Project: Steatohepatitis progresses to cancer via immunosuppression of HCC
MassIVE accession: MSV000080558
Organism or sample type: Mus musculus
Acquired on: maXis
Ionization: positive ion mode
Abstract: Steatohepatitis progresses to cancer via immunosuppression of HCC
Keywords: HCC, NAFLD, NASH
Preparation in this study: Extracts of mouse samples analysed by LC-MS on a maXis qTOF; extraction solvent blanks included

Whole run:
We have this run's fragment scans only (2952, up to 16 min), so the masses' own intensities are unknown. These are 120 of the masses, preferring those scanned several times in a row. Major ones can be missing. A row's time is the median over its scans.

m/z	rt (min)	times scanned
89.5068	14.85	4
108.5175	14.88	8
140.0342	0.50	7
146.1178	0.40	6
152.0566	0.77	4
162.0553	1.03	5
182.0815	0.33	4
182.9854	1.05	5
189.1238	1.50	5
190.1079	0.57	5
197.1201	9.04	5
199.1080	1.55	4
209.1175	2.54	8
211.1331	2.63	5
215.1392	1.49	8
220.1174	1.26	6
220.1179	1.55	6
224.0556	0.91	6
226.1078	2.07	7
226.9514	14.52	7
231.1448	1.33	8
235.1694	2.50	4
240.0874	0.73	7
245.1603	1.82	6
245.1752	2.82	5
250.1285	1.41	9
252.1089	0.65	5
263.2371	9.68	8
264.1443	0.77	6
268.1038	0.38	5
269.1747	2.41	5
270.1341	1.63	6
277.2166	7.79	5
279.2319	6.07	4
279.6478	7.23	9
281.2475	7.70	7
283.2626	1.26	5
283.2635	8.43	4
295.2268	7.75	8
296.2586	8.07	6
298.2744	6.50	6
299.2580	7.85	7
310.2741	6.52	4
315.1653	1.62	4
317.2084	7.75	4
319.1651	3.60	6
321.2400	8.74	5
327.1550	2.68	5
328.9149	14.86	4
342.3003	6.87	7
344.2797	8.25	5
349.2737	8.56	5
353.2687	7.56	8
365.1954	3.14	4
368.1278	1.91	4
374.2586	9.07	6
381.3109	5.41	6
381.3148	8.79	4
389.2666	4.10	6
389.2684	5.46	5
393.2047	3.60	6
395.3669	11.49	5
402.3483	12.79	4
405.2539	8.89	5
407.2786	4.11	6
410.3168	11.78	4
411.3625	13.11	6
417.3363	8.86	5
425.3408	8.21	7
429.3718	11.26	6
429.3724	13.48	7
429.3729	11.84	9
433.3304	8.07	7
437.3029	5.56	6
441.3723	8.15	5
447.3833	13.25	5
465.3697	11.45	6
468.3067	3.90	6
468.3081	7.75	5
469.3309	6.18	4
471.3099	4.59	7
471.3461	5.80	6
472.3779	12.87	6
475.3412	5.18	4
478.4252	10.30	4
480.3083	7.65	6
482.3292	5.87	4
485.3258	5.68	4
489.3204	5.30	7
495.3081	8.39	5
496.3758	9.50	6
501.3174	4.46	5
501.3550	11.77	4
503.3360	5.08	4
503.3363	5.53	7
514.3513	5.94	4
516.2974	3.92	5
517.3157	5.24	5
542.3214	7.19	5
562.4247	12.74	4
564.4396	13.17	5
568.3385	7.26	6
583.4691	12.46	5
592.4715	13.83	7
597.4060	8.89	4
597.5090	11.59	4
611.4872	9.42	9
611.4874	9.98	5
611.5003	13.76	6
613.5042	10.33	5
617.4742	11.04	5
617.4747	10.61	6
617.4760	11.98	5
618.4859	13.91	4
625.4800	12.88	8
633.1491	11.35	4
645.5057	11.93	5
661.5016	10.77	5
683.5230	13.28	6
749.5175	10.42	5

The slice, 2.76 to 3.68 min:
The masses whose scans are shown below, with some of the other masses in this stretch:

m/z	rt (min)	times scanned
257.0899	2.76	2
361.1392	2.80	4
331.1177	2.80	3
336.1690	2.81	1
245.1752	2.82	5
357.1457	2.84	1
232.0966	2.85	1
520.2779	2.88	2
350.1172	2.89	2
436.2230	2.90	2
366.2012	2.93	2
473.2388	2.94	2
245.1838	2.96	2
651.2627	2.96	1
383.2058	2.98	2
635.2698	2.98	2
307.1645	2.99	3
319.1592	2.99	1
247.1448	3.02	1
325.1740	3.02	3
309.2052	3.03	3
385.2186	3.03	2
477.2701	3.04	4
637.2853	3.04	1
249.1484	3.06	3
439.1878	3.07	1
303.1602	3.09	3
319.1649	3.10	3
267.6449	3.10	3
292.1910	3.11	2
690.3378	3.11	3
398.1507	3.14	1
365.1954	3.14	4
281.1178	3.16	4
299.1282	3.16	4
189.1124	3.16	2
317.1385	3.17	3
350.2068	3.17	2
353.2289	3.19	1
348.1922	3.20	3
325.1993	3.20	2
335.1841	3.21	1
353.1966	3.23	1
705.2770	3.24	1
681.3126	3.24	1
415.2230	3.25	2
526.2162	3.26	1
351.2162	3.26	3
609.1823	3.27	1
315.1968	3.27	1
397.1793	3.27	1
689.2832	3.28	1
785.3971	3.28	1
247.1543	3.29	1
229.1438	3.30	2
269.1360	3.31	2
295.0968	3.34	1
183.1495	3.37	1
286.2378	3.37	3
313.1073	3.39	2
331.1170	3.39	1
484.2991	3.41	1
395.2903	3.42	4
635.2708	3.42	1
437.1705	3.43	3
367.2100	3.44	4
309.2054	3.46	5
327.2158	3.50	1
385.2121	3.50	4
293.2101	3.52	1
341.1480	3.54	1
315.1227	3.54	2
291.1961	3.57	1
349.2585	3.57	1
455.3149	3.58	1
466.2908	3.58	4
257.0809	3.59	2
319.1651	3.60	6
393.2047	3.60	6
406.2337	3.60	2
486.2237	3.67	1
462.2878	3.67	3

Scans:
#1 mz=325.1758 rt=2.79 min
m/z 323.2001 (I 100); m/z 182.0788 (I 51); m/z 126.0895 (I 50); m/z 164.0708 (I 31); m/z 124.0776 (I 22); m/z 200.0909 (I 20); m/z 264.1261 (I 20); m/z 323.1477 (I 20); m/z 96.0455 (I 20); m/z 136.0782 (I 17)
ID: Tentative composition C16H25N2O5+. This scan alone may not settle the call. Some main peaks are unassigned, so the spectrum may be mixed.

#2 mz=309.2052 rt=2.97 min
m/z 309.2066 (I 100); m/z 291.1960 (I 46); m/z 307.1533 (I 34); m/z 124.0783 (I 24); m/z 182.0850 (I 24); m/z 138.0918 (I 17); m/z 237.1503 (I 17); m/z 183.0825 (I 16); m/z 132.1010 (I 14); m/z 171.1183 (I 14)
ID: Tentative composition C18H29O4+. The call may need more than this one scan.

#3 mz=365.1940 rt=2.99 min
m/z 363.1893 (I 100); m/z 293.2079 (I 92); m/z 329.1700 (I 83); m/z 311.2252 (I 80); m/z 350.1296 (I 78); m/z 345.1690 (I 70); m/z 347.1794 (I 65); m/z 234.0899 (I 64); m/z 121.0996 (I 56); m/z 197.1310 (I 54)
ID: Tentative composition C20H29O6+. This scan alone may not settle the call. Some main peaks are unassigned, so the spectrum may be mixed.

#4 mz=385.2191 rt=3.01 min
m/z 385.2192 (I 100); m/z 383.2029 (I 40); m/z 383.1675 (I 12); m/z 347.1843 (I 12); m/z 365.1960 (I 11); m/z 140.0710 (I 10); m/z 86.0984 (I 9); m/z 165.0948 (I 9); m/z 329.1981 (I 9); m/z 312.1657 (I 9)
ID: Low-mass fragments fit 140.0710 C7H10NO2+.

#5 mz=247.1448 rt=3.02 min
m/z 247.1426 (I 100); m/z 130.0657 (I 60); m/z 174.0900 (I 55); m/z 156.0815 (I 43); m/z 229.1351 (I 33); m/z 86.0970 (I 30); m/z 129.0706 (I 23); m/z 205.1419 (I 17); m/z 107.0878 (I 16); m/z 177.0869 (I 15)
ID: Tentative composition C14H19N2O2+. This scan alone may not settle the call.

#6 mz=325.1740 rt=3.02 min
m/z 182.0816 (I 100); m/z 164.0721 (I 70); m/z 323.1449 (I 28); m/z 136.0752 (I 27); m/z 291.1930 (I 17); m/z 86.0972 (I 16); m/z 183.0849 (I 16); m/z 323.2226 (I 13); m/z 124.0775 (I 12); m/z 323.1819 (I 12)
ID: Tentative composition C16H25N2O5+. Another ion of the same compound would help confirm this.

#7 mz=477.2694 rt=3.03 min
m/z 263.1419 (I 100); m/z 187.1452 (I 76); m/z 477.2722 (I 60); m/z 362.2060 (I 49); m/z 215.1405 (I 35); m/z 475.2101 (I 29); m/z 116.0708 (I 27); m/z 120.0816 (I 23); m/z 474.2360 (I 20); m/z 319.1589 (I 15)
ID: Tentative composition C24H37N4O6+. This scan alone may not settle the call.

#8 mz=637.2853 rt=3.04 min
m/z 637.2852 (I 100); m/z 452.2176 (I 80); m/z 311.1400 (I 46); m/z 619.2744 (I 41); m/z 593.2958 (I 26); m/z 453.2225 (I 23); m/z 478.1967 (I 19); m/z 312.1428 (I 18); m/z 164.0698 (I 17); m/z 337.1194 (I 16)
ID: Likely formula C33H40N4O9 ([M+H]+, ion C33H41N4O9+).
Possible structures for C33H40N4O9 [M+H]+ (probability): CC1=C(CCC(=O)O)C(=Cc2[nH]c(CC3NC(=O)C(C(O)CO)=C3C)c(C)c2CCC(=O)O)N=C1C=C1NC(=O)C(C)=C1CCO (in silico): 0.06 | Cc1c(C=O)[nH]c(Cc2[nH]c3c(c2C)C(=O)C(C(=O)O)C3c2[nH]c(CC3NC(=O)C(CO)C3C)c(C)c2CCC(=O)O)c1CCO (in silico): 0.04 | none of these: 0.90
Peak formulas, by exact mass: 637.2852: C33H41N4O9+ precursor | 619.2744: C33H39N4O8+ loss of H2O | 593.2958: C32H41N4O7+ loss of CO2 | 478.1967: C26H28N3O6+ loss of C7H13NO3 | 452.2176: C25H30N3O5+ loss of C8H11NO4 | 337.1194: C19H17N2O4+ | 311.1400: C18H19N2O3+ | 164.0698: C9H10NO2+

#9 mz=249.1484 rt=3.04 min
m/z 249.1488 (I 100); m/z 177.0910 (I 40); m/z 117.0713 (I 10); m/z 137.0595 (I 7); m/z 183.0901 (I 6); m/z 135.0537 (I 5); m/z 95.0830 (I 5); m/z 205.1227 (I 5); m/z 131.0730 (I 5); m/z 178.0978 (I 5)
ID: Composition C15H21O3+; not identified further.

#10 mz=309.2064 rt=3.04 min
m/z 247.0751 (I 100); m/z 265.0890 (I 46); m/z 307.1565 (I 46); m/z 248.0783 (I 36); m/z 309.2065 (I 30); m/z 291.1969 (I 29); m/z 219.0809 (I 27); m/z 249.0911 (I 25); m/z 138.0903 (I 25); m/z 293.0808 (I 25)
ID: No confident match or formula.

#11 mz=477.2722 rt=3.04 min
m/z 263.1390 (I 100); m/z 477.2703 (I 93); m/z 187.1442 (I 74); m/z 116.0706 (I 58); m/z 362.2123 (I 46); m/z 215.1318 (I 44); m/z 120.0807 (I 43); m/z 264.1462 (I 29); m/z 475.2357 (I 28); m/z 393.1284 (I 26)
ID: Tentative composition C24H37N4O6+. This scan alone may not settle the call.

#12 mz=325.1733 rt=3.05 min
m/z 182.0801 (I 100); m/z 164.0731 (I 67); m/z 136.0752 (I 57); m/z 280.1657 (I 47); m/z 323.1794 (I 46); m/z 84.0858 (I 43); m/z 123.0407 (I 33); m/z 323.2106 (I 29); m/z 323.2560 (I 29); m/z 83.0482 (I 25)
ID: Unknown.

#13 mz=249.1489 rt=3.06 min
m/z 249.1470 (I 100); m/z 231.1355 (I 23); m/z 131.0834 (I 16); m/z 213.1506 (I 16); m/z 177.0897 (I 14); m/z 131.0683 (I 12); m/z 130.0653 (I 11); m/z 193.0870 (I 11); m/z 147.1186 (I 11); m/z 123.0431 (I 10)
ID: Tentative composition C15H21O3+.

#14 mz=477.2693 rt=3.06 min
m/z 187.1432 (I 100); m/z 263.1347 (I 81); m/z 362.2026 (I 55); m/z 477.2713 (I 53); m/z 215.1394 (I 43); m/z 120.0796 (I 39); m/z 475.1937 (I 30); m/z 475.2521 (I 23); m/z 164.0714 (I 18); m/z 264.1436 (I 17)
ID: Tentative composition C24H37N4O6+. This scan alone may not settle the call.
Peak formulas, by exact mass: 477.2713: C24H37N4O6+ precursor | 264.1436: C11H22NO6+ | 263.1347: C9H19N4O5+ | 215.1394: C10H19N2O3+ | 187.1432: C9H19N2O2+ | 164.0714: C9H10NO2+

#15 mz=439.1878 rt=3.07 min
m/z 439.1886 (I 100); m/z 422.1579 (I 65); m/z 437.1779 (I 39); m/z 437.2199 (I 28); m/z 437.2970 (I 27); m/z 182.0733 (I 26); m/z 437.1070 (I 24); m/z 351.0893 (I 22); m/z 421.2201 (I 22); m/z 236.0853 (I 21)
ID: Unknown.

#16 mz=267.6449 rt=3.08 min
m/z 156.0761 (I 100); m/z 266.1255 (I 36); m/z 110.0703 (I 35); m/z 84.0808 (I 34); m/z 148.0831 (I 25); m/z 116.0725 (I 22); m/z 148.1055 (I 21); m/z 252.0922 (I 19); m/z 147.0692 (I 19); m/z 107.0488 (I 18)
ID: Unassigned.

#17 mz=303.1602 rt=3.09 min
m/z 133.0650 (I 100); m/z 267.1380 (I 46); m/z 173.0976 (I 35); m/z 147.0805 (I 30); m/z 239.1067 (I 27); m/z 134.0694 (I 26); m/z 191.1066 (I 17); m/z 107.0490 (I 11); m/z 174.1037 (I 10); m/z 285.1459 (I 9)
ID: Tentatively Enterodiol, OCC(Cc1cccc(O)c1)C(CO)Cc1cccc(O)c1 (C18H22O4, [M+H]+). This scan alone may not settle the call.
Possible structures for C18H22O4 [M+H]+ (probability): Enterodiol, OCC(Cc1cccc(O)c1)C(CO)Cc1cccc(O)c1: 0.50 | none of these: 0.50
Peak formulas, by exact mass: 267.1380: C18H19O2+ loss of 2 H2O | 239.1067: C16H15O2+ | 191.1066: C12H15O2+ loss of C6H8O2 | 147.0805: C10H11O+ loss of C8H12O3 | 133.0650: C9H9O+ loss of C9H14O3 | 107.0490: C7H7O+ loss of C11H16O3

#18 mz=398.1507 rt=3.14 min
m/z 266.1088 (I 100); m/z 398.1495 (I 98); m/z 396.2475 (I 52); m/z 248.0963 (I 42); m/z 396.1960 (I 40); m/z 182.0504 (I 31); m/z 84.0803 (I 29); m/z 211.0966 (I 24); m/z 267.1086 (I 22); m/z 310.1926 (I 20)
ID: Mass differences fit C5H8O4 to 266.1088. Low-mass fragments fit 84.0803 C5H10N+.

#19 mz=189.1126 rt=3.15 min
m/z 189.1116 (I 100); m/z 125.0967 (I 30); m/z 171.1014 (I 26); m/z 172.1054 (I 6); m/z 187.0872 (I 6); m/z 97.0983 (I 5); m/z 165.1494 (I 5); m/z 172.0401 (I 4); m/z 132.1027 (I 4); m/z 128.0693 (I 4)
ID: Likely formula C9H16O4 ([M+H]+, ion C9H17O4+).
Possible structures for C9H16O4 [M+H]+ (probability): Azelaic acid, O=C(O)CCCCCCCC(=O)O: 0.12 | none of these: 0.88
Peak formulas, by exact mass: 189.1116: C9H17O4+ precursor | 171.1014: C9H15O3+ loss of H2O | 125.0967: C8H13O+ loss of CH2O2 + H2O

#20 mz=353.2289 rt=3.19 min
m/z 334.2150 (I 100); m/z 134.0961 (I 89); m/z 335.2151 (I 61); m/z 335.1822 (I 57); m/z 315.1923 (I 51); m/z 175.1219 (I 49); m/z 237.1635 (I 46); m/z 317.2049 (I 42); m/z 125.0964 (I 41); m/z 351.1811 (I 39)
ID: Low-mass fragments fit 134.0961 C9H12N+, 125.0964 C8H13O+.

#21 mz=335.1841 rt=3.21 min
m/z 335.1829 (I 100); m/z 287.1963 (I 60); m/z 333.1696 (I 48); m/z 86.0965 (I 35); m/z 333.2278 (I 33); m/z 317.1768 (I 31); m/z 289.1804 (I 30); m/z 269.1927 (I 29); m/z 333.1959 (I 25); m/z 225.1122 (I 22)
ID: Low-mass fragments fit 86.0965 C5H12N+.

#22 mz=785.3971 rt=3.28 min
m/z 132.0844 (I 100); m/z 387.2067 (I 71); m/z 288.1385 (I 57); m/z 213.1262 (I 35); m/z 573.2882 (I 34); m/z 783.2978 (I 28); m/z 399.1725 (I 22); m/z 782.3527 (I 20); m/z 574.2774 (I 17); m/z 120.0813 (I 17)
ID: Low-mass fragments fit 120.0813 C8H10N+.

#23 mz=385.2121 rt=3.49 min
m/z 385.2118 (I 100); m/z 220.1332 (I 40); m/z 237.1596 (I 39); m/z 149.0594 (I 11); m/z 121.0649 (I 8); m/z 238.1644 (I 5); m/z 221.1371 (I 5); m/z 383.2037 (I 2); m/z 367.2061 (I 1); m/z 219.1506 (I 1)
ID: Composition C22H29N2O4+; not identified further.
Peak formulas, by exact mass: 385.2118: C22H29N2O4+ precursor | 237.1596: C13H21N2O2+ loss of C9H8O2 | 220.1332: C13H18NO2+ loss of C9H11NO2 | 149.0594: C9H9O2+ | 121.0649: C8H9O+

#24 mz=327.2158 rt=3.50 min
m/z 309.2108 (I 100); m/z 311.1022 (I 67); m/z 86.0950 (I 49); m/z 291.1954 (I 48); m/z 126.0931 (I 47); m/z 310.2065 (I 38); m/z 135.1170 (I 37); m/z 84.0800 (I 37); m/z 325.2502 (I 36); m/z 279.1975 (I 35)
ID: Mass differences fit 2 H2O to 291.1954. Low-mass fragments fit 135.1170 C10H15+, 84.0800 C5H10N+.

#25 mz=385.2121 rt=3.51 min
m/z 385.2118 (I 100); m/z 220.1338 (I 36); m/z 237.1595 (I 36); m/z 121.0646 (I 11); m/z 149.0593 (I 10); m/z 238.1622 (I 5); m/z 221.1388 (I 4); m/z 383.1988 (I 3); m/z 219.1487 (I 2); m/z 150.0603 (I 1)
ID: Composition C22H29N2O4+; not identified further.
Peak formulas, by exact mass: 385.2118: C22H29N2O4+ precursor | 237.1595: C13H21N2O2+ loss of C9H8O2 | 220.1338: C13H18NO2+ loss of C9H11NO2 | 219.1487: C13H19N2O+ loss of C9H10O3 | 149.0593: C9H9O2+ | 121.0646: C8H9O+

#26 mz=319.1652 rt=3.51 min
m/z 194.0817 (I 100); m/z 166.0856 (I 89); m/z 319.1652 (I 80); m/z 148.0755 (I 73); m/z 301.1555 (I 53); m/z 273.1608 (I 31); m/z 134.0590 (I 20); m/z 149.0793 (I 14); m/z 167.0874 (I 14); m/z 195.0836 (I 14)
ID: Likely formula C17H22N2O4 ([M+H]+, ion C17H23N2O4+).
Peak formulas, by exact mass: 319.1652: C17H23N2O4+ precursor | 301.1555: C17H21N2O3+ loss of H2O | 194.0817: C10H12NO3+ loss of C7H11NO | 166.0856: C9H12NO2+ loss of C8H11NO2 | 148.0755: C9H10NO+ loss of C8H13NO3 | 134.0590: C8H8NO+ loss of C9H15NO3

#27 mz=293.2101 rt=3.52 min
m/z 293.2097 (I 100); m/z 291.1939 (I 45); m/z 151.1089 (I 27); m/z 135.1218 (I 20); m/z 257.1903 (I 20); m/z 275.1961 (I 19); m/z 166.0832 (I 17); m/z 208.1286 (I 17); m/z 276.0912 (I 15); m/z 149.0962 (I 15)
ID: Tentative composition C18H29O3+. Possibly formed in the source.

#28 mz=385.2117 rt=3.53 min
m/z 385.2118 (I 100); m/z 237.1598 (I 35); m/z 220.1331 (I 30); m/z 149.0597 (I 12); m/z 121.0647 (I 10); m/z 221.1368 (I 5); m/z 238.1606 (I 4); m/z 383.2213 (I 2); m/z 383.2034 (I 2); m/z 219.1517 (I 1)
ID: Composition C22H29N2O4+; not identified further.
Peak formulas, by exact mass: 385.2118: C22H29N2O4+ precursor | 237.1598: C13H21N2O2+ loss of C9H8O2 | 220.1331: C13H18NO2+ loss of C9H11NO2 | 149.0597: C9H9O2+ | 121.0647: C8H9O+

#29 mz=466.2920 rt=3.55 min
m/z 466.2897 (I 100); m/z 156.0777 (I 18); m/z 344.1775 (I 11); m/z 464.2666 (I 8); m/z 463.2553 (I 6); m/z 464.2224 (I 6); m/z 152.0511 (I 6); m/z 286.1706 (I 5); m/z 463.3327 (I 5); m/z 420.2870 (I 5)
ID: Mass differences fit CH2O2 to 420.2870.

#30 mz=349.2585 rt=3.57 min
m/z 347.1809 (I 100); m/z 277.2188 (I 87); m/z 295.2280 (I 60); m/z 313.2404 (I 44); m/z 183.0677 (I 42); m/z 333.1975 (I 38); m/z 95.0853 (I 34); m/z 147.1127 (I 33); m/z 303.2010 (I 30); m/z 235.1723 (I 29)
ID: Tentative composition C18H37O6+. This scan alone may not settle the call. Some main peaks are unassigned, so the spectrum may be mixed.

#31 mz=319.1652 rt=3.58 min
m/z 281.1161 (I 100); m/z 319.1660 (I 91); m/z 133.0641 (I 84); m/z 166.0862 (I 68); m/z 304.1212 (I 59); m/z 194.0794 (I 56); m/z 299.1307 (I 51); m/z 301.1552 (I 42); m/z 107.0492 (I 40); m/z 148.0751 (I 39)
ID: Tentative composition C17H23N2O4+. This scan alone may not settle the call.

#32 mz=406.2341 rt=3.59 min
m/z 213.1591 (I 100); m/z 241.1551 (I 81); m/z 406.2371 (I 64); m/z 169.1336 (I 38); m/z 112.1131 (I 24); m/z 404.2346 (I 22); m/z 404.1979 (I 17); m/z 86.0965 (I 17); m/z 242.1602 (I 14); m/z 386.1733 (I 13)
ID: Low-mass fragments fit 169.1336 C9H17N2O+, 86.0965 C5H12N+.

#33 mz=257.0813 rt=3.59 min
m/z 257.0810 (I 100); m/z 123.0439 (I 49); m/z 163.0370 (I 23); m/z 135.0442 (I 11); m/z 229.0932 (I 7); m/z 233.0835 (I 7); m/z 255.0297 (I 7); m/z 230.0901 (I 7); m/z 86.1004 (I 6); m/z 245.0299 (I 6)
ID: Likely formula C15H12O4 ([M+H]+, ion C15H13O4+).

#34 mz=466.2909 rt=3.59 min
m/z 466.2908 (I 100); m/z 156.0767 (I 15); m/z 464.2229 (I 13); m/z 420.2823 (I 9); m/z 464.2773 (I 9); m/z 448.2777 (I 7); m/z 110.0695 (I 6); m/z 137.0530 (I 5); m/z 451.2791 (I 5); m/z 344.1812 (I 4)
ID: Tentative composition C24H40N3O6+.

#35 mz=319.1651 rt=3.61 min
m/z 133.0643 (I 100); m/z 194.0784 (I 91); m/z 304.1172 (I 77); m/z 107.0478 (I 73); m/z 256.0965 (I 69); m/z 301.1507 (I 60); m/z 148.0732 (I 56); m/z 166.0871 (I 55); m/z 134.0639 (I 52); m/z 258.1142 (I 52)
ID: Likely formula C17H22N2O4 ([M+H]+, ion C17H23N2O4+).

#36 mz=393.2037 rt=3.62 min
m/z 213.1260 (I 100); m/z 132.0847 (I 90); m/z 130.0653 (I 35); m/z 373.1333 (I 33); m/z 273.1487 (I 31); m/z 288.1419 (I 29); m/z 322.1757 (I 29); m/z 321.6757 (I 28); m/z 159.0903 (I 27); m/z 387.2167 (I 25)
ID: Low-mass fragments fit 130.0653 C9H8N+.

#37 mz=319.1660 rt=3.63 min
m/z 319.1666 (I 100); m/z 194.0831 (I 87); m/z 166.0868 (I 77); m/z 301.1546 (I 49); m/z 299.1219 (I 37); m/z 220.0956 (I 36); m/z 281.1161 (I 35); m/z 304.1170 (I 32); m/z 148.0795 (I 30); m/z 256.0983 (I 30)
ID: Tentative composition C17H23N2O4+. This scan alone may not settle the call.

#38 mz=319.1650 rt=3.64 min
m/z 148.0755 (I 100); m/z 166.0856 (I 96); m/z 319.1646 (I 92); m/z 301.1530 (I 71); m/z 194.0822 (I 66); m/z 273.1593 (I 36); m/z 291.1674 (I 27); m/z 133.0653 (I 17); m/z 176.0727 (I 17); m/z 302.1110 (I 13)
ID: Likely formula C17H22N2O4 ([M+H]+, ion C17H23N2O4+). This scan alone may not settle the call.
Possible structures for C17H22N2O4 [M+H]+ (probability): CCc1c(Cc2[nH]c(C(=O)O)c(C)c2CC)[nH]c(C(=O)O)c1C: 0.17 | none of these: 0.83
Peak formulas, by exact mass: 319.1646: C17H23N2O4+ precursor | 301.1530: C17H21N2O3+ loss of H2O | 273.1593: C16H21N2O2+ loss of CH2O2 | 166.0856: C9H12NO2+ loss of C8H11NO2 | 148.0755: C9H10NO+ loss of C8H13NO3 | 133.0653: C9H9O+ loss of C8H14N2O3

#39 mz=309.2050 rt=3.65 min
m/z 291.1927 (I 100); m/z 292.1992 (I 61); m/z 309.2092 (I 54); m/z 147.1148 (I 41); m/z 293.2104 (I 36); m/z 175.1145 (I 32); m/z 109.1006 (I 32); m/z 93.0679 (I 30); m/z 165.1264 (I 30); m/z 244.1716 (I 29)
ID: Low-mass fragments fit 109.1006 C8H13+.

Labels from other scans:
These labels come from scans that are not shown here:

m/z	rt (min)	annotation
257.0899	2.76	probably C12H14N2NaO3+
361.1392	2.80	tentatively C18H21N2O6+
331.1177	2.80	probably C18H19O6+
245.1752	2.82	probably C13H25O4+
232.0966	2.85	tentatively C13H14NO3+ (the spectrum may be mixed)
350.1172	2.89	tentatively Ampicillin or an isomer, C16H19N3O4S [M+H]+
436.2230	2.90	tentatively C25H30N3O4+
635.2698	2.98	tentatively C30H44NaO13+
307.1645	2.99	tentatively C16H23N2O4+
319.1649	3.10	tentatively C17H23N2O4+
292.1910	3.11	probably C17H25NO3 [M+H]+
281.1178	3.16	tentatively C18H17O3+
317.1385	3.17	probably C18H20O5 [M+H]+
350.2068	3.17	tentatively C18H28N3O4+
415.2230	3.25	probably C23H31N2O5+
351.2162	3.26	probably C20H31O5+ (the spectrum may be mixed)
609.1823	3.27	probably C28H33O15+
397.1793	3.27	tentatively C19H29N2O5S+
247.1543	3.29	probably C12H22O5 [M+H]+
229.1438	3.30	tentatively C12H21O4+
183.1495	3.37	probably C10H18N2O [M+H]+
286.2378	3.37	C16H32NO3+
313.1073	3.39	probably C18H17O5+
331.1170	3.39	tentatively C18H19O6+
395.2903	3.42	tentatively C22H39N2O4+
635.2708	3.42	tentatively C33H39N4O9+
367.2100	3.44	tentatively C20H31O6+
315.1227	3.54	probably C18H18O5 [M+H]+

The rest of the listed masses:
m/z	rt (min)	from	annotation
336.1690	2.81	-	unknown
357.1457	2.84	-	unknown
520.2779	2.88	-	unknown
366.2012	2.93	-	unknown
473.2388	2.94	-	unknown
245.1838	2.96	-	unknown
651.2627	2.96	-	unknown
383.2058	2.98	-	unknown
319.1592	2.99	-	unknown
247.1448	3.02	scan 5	tentatively C14H19N2O2+
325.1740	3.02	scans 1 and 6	tentatively C16H25N2O5+ (the spectrum may be mixed)
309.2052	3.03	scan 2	tentatively C18H29O4+
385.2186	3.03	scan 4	unknown
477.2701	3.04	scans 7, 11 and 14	tentatively C24H37N4O6+
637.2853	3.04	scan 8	probably C33H40N4O9 [M+H]+
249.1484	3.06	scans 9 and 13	probably C15H21O3+
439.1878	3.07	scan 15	unknown
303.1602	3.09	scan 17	tentatively Enterodiol, C18H22O4 [M+H]+
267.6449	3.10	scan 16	unknown
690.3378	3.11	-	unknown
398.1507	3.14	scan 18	unknown
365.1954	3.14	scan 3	tentatively C20H29O6+ (the spectrum may be mixed)
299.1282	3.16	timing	probably [M+H-H2O]+ of the molecule that gives 317.1385 (C18H20O5)
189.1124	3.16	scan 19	probably C9H16O4 [M+H]+
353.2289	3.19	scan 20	unknown
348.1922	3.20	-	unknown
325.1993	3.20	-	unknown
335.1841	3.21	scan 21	unknown
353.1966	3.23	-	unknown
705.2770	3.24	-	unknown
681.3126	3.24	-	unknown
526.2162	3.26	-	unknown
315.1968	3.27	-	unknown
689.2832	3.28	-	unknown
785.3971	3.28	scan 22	unknown
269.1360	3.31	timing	probably [M+Na]+ of the molecule that gives 247.1543 (C12H22O5)
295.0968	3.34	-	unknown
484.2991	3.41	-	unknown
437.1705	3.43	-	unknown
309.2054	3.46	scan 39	unknown
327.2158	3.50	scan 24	unknown
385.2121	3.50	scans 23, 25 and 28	C22H29N2O4+
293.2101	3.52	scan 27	tentatively C18H29O3+
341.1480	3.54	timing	probably [M+Na]+ of the molecule that gives 319.1651 (C17H22N2O4)
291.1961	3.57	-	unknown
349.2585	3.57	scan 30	tentatively C18H37O6+ (the spectrum may be mixed)
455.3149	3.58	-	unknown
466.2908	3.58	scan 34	tentatively C24H40N3O6+
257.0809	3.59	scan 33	probably C15H12O4 [M+H]+
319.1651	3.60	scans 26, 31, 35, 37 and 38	probably C17H22N2O4 [M+H]+
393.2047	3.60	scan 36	unknown
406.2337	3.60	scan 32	unknown
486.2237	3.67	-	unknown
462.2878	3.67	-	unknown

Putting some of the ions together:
- At 3.17 min, 2 masses probably come from one molecule, C18H20O5: 317.1385 [M+H]+ and 299.1282 [M+H-H2O]+.
- At 3.29 min, 2 masses probably come from one molecule, C12H22O5: 247.1543 [M+H]+ and 269.1360 [M+Na]+.
- At 3.60 min, 2 masses probably come from one molecule, C17H22N2O4: 319.1651 [M+H]+ and 341.1480 [M+Na]+.